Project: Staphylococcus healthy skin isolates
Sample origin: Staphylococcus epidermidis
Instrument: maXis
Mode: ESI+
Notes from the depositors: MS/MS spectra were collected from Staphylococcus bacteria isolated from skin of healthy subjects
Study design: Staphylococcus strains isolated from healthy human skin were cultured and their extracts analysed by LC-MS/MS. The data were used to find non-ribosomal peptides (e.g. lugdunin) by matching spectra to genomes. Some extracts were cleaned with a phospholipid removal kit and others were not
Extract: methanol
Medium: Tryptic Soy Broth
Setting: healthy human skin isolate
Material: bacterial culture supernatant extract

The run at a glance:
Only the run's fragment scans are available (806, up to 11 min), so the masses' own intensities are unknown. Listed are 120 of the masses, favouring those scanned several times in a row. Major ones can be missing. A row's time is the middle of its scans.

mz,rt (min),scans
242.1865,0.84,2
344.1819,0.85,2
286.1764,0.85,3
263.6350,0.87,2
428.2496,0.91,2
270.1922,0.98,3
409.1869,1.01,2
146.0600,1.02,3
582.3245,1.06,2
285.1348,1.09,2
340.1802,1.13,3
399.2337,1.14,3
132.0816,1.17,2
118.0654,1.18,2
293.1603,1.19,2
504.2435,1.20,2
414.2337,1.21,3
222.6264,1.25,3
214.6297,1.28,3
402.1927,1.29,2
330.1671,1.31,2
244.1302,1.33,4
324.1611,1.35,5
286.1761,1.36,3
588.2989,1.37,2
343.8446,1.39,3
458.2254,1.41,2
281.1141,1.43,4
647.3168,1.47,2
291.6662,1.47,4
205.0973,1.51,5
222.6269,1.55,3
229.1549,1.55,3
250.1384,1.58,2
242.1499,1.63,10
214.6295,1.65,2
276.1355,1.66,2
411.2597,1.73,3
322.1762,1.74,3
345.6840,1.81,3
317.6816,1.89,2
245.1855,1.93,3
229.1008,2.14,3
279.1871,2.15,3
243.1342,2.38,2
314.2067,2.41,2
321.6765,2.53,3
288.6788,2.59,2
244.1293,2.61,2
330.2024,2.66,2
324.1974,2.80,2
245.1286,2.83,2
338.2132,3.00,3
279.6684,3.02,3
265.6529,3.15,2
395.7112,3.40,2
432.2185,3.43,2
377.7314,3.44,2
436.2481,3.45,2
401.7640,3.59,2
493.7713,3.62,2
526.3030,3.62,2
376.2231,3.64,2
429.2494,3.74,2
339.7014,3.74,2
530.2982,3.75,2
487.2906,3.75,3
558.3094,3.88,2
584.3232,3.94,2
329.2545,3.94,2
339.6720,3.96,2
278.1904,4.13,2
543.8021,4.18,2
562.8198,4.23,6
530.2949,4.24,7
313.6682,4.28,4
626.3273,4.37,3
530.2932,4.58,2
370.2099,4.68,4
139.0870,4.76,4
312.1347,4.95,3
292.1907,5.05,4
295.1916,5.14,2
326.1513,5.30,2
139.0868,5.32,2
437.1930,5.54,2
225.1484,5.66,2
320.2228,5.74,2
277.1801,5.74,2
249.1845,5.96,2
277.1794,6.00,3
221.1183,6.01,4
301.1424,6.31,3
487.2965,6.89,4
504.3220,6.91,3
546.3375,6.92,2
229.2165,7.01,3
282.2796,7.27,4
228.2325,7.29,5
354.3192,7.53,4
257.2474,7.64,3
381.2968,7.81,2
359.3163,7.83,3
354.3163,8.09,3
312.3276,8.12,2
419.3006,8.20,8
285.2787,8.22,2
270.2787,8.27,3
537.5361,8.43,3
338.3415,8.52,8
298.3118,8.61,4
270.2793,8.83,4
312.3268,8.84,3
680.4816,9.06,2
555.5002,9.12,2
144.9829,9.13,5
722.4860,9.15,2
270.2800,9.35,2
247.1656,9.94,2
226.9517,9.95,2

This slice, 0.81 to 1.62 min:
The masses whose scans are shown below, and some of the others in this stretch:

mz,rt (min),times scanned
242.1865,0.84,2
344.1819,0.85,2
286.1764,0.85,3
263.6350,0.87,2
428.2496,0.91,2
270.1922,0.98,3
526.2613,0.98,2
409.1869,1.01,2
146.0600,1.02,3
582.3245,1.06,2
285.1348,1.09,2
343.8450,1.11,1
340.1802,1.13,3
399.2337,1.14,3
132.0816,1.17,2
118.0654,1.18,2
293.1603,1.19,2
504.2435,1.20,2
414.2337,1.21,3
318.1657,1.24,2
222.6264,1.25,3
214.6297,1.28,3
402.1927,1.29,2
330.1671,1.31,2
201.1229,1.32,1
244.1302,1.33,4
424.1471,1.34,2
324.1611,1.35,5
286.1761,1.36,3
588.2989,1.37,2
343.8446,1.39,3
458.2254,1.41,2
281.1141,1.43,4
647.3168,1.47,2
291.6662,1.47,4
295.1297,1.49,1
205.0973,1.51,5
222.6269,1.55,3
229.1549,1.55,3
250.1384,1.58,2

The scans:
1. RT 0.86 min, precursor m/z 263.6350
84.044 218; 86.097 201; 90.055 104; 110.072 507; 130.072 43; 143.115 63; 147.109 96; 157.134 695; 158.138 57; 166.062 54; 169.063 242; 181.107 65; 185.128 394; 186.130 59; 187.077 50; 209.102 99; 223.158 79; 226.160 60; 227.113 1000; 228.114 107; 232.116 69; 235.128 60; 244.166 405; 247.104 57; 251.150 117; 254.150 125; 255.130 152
No confident match or formula.

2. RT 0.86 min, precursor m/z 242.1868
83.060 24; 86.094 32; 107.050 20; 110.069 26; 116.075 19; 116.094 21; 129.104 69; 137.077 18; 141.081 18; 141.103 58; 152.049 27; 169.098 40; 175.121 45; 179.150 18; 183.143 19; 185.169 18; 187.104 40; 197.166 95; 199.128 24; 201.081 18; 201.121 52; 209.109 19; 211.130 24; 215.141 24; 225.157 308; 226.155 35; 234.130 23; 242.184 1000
Ion formula probably C12H24N3O2+. A better scan would help confirm this. Confidence 0.73.
Assigned peaks: 83.060: C4H7N2+; 107.050: C7H7O+; 129.104: C6H13N2O+; 141.103: C7H13N2O+; 169.098: C8H13N2O2+ loss of C4H11N; 175.121: C11H15N2+; 197.166: C11H21N2O+ loss of CH3NO; 225.157: C12H21N2O2+ loss of NH3; 226.155: C11H20N3O2+ loss of CH4; 242.184: precursor

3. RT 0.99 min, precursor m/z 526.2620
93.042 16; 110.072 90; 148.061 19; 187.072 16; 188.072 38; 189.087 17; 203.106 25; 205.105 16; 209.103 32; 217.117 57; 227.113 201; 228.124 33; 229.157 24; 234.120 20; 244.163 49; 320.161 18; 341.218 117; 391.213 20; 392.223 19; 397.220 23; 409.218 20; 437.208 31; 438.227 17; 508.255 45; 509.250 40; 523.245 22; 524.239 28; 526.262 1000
[M+H]+ of C22H35N7O8; a weak lead is CC(C)CC(NC(=O)CNC(=O)C(N)CCC(=O)O)C(=O)NC(Cc1cnc[nH]1)C(=O)NC(C)C(=O)O or something close to it. Confidence 0.51. Likely class: Polypeptides. A better scan would help confirm this.
Assigned peaks: 188.072: C11H10NO2+; 203.106: C13H15O2+; 217.117: C9H17N2O4+; 234.120: C7H16N5O4+; 244.163: C11H22N3O3+; 397.220: C17H29N6O5+; 409.218: C18H29N6O5+; 508.255: C22H34N7O7+ loss of H2O; 526.262: precursor
Possible structures for C22H35N7O8 [M+H]+ (probability): 0.22 CC(C)CC(NC(=O)CNC(=O)C(N)CCC(=O)O)C(=O)NC(Cc1cnc[nH]1)C(=O)NC(C)C(=O)O; 0.03 CCC(C)C(NC(=O)CNC(=O)C(N)CCC(=O)O)C(=O)NC(Cc1cnc[nH]1)C(=O)NC(C)C(=O)O (in silico); 0.75 none of these

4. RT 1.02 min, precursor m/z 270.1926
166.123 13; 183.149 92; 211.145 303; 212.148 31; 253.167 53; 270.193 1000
[M+H]+ of C12H23N5O2; a weak lead is cyclo(L-Leu-Arg), CC(C)CC1NC(=O)C(CCCNC(=N)N)NC1=O or something close to it. Confidence 0.51. Likely class: Carboxylic acids and derivatives.
Assigned peaks: 166.123: C10H16NO+; 183.149: C10H19N2O+ loss of C2H5N3O; 211.145: C11H19N2O2+ loss of CH5N3; 253.167: C12H21N4O2+ loss of NH3; 270.193: precursor
Possible structures for C12H23N5O2 [M+H]+ (probability): 0.36 cyclo(L-Leu-Arg), CC(C)CC1NC(=O)C(CCCNC(=N)N)NC1=O; 0.08 CCC(C)C1NC(=O)C(CCCNC(=N)N)NC1=O (in silico); 0.56 none of these

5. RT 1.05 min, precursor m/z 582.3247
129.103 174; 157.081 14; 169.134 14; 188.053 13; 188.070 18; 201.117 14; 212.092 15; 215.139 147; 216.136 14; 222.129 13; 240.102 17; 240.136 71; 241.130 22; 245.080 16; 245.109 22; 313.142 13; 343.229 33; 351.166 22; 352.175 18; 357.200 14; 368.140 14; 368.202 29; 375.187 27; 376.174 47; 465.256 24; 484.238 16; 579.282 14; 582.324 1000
C26H44N7O8+; most likely C26H43N7O8 as [M+H]+. No structure assigned. A better scan would help confirm this. Confidence 0.79.
Assigned peaks: 129.103: C6H13N2O+; 169.134: C9H17N2O+; 188.070: C11H10NO2+; 215.139: C10H19N2O3+; 351.166: C16H23N4O5+; 484.238: C21H34N5O8+ loss of C5H10N2; 582.324: precursor
Possible structures for C26H43N7O8 [M+H]+ (probability): 0.11 CC(C)C(NC(=O)C1CCCN1C(=O)C(CCCCN)NC(=O)C(CCC(N)=O)NC(=O)C1CCC(=O)N1)C(=O)O (in silico); 0.89 none of these

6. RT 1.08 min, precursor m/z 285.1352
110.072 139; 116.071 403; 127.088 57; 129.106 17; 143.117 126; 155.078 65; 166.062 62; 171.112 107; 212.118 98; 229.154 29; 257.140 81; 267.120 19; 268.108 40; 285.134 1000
[M+H]+ of C15H16N4O2; a weak lead is CYCLO(-HIS-PHE), O=C1NC(Cc2cnc[nH]2)C(=O)NC1Cc1ccccc1 or something close to it. A better scan would help confirm this. Confidence 0.55.
Assigned peaks: 110.072: C5H8N3+; 116.071: C5H10NO2+; 166.062: C7H8N3O2+; 212.118: C13H14N3+ loss of C2H3NO2; 257.140: C14H17N4O+ loss of CO; 268.108: C15H14N3O2+ loss of NH3; 285.134: precursor

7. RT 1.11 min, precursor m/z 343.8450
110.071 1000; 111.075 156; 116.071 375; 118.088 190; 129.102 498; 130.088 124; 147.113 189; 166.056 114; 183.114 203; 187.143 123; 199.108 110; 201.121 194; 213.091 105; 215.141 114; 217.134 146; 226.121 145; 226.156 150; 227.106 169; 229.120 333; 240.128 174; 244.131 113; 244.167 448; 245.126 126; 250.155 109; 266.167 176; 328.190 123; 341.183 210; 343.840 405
Fragments with one fitting formula: 116.071 C5H10NO2+.

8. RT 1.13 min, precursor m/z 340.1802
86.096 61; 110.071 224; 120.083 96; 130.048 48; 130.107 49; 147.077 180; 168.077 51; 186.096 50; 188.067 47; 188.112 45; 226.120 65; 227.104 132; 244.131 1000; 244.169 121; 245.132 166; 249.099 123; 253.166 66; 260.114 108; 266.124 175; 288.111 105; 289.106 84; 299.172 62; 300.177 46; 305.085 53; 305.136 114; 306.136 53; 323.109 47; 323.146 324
[M+H]+ of C18H21N5O2; a weak lead is Alogliptin, Cn1c(=O)cc(N2CCCC(N)C2)n(Cc2ccccc2C#N)c1=O or something close to it. A better scan would help confirm this. Confidence 0.54.
Assigned peaks: 86.096: C5H12N+; 110.071: C5H8N3+; 168.077: C7H10N3O2+; 186.096: C6H12N5O2+; 188.112: C6H14N5O2+; 226.120: C15H16NO+; 227.104: C15H15O2+; 244.131: C15H18NO2+ loss of C3H4N4; 244.169: C16H22NO+ loss of C2N4O; 260.114: C12H14N5O2+ loss of C6H8; 305.136: C18H17N4O+ loss of H2O + NH3; 306.136: C17H16N5O+; 323.146: C18H19N4O2+ loss of NH3
Possible structures for C18H21N5O2 [M+H]+ (probability): 0.31 Alogliptin, Cn1c(=O)cc(N2CCCC(N)C2)n(Cc2ccccc2C#N)c1=O; 0.69 none of these

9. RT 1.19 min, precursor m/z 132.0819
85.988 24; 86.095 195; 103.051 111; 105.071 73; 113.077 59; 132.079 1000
Ion formula probably C9H10N+. A better scan would help confirm this.

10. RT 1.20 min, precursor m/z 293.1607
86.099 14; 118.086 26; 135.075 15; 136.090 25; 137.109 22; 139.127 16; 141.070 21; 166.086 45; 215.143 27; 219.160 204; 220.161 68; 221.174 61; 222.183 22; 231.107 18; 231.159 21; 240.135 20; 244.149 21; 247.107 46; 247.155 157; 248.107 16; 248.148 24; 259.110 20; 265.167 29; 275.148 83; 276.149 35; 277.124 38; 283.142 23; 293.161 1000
Ion formula probably C14H21N4O3+. A better scan would help confirm this. Confidence 0.76.
Assigned peaks: 118.086: C5H12NO2+; 135.075: C4H11N2O3+; 137.109: C8H13N2+; 141.070: C11H9+; 166.086: C9H12NO2+; 219.160: C12H19N4+ loss of C2H2O3; 221.174: C12H21N4+ loss of C2O3; 231.159: C13H19N4+ loss of CH2O3; 240.135: C11H18N3O3+ loss of C3H3N; 247.107: C13H15N2O3+ loss of CH6N2; 247.155: C13H19N4O+ loss of CH2O2; 265.167: C13H21N4O2+ loss of CO; 275.148: C14H19N4O2+ loss of H2O; 293.161: precursor

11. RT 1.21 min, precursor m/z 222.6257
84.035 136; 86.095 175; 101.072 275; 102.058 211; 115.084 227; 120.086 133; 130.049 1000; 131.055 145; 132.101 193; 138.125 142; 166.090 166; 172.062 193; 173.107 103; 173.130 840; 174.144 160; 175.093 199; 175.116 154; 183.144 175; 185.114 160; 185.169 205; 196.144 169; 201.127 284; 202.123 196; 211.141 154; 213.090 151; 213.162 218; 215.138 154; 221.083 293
No confident match or formula.

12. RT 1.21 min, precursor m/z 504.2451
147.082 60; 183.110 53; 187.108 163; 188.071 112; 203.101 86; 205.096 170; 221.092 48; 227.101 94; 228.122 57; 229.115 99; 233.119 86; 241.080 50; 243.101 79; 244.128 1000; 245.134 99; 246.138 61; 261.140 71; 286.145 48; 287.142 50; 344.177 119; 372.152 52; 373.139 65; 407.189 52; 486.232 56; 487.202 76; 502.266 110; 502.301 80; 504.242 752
C24H34N5O7+; most likely C24H33N5O7 as [M+H]+. No structure assigned. A better scan would help confirm this. Confidence 0.88.
Assigned peaks: 183.110: C4H15N4O4+; 187.108: C8H15N2O3+; 188.071: C11H10NO2+; 205.096: C11H13N2O2+; 221.092: C11H13N2O3+; 227.101: C10H15N2O4+; 229.115: C5H17N4O6+; 233.119: C14H17O3+; 243.101: C15H15O3+; 245.134: C19H17+; 261.140: C18H17N2+; 286.145: C17H20NO3+; 373.139: C19H21N2O6+; 407.189: C19H27N4O6+ loss of C5H7NO; 486.232: C24H32N5O6+ loss of H2O; 504.242: precursor
Possible structures for C24H33N5O7 [M+H]+ (probability): 0.13 NC(=O)CCC(NC(=O)C1CCCN1C(=O)C(Cc1ccc(O)cc1)NC(=O)C1CCCN1)C(=O)O (in silico); 0.87 none of these

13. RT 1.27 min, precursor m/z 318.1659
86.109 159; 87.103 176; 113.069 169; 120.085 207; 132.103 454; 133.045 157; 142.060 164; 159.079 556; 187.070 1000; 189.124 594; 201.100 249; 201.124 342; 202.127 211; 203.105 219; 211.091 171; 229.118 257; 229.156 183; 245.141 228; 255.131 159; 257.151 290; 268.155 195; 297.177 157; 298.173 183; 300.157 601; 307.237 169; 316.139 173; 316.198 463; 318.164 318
Ion formula probably C13H24N3O6+. A better scan would help confirm this. Confidence 0.77.
Assigned peaks: 113.069: C5H9N2O+; 132.103: C6H14NO2+; 142.060: C5H8N3O2+; 187.070: C7H11N2O4+; 189.124: C8H17N2O3+; 201.124: C9H17N2O3+; 211.091: C6H15N2O6+; 229.118: C10H17N2O4+ loss of C3H7NO2; 229.156: C11H21N2O3+ loss of C2H3NO3; 245.141: C12H21O5+ loss of CH3N3O; 255.131: C12H19N2O4+ loss of CH5NO2; 257.151: C12H21N2O4+ loss of CH3NO2; 300.157: C13H22N3O5+ loss of H2O; 318.164: precursor
Possible structures for C13H23N3O6 [M+H]+ (probability): 0.12 Glu-Gly-Ile, CCC(C)C(NC(=O)CNC(=O)C(N)CCC(=O)O)C(=O)O; 0.04 Glu-Gly-Leu, CC(C)CC(NC(=O)CNC(=O)C(N)CCC(=O)O)C(=O)O; 0.84 none of these

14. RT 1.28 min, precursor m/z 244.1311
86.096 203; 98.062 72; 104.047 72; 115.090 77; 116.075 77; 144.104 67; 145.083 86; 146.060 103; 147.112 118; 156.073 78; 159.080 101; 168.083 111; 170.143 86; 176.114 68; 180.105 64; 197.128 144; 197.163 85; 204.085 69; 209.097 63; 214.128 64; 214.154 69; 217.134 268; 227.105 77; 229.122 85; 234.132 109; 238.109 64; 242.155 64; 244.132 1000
Precursor loses NH3 to 227.105, C5H7NO3 to 115.090. Fragments with one fitting formula: 98.062 C5H8NO+, 86.096 C5H12N+.

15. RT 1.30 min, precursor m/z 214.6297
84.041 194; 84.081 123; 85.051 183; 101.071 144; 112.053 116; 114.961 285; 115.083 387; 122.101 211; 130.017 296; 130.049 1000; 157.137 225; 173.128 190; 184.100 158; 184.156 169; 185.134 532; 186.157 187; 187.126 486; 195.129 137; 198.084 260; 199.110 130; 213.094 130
Unknown.

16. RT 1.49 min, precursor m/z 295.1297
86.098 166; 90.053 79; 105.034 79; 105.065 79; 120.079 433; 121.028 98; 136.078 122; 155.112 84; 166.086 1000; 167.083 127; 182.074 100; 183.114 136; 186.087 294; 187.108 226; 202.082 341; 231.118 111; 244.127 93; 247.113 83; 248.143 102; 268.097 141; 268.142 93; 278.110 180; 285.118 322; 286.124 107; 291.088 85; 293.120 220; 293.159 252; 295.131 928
[M+H]+ of C14H18N2O5; best candidate, uncertain: Glutamylphenylalanine, NC(CCC(=O)NC(Cc1ccccc1)C(=O)O)C(=O)O. A better scan would help confirm this. Confidence 0.57.
Assigned peaks: 86.098: C5H12N+; 105.034: C7H5O+; 105.065: C3H9N2O2+; 120.079: C8H10N+; 121.028: C7H5O2+; 166.086: C9H12NO2+; 167.083: C13H11+; 183.114: C9H15N2O2+; 187.108: C8H15N2O3+; 295.131: precursor
Possible structures for C14H18N2O5 [M+H]+ (probability): 0.57 Glutamylphenylalanine, NC(CCC(=O)NC(Cc1ccccc1)C(=O)O)C(=O)O; 0.43 none of these

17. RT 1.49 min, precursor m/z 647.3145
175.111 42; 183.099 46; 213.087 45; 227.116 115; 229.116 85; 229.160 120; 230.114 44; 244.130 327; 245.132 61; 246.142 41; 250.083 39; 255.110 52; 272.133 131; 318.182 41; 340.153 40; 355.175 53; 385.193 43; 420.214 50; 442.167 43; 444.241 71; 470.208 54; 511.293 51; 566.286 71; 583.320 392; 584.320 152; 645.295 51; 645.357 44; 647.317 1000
Ion formula probably C26H47N8O9S+. A better scan would help confirm this. Confidence 0.82.
Assigned peaks: 175.111: C12H15O+; 246.142: C10H20N3O4+; 647.317: precursor

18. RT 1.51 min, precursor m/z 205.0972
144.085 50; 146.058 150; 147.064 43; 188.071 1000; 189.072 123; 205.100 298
Likely Tryptophan, NC(Cc1c[nH]c2ccccc12)C(=O)O (C11H12N2O2, [M+H]+). Confidence 0.72. Likely class: Indoles and derivatives. A better scan would help confirm this.
Assigned peaks: 188.071: C11H10NO2+ loss of NH3
Possible structures for C11H12N2O2 [M+H]+ (probability): 0.72 Tryptophan, NC(Cc1c[nH]c2ccccc12)C(=O)O; 0.28 none of these

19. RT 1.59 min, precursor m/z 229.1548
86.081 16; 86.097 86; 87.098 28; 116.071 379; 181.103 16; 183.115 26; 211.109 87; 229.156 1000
C11H21N2O3+; most likely C11H20N2O3 as [M+H]+. No structure assigned. Confidence 0.82. Likely class: Carboxylic acids and derivatives.
Assigned peaks: 86.097: C5H12N+; 116.071: C5H10NO2+; 229.156: precursor
Possible structures for C11H20N2O3 [M+H]+ (probability): 0.15 H-Ile-Pro-OH, CCC(C)C(N)C(=O)N1CCCC1C(=O)O; 0.85 none of these

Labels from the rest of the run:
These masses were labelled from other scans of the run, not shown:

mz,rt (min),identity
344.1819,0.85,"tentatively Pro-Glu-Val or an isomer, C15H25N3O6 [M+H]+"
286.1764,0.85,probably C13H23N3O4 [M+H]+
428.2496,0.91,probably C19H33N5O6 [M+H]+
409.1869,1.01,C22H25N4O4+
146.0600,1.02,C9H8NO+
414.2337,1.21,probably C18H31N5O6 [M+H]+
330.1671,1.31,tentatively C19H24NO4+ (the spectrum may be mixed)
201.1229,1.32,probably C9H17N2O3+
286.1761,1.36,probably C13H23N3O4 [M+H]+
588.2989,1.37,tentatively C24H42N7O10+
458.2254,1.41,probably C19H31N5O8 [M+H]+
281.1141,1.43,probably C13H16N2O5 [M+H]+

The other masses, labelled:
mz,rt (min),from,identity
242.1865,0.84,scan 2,tentatively C12H24N3O2+
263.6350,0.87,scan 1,not assigned
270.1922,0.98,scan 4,"tentatively cyclo(L-Leu-Arg) or an isomer, C12H23N5O2 [M+H]+"
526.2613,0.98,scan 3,"tentatively CC(C)CC(NC(=O)CNC(=O)C(N)CCC(=O)O)C(=O)NC(Cc1cnc[nH]1)C(=O)NC(C)C(=O)O or an isomer, C22H35N7O8 [M+H]+"
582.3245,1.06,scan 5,probably C26H43N7O8 [M+H]+
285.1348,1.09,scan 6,"tentatively CYCLO(-HIS-PHE) or an isomer, C15H16N4O2 [M+H]+"
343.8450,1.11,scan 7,not assigned
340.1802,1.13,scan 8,"tentatively Alogliptin or an isomer, C18H21N5O2 [M+H]+"
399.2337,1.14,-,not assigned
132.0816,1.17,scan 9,tentatively C9H10N+
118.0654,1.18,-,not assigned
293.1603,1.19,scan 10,tentatively C14H21N4O3+
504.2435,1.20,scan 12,probably C24H33N5O7 [M+H]+
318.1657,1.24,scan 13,tentatively C13H24N3O6+
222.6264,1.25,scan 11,not assigned
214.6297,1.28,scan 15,not assigned
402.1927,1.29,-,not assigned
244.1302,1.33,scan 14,not assigned
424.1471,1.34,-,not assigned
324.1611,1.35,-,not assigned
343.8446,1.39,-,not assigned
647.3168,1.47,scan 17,tentatively C26H47N8O9S+
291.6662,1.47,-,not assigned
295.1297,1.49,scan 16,"tentatively Glutamylphenylalanine, C14H18N2O5 [M+H]+"
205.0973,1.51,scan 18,"likely Tryptophan, C11H12N2O2 [M+H]+"
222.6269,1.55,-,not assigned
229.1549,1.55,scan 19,probably C11H20N2O3 [M+H]+
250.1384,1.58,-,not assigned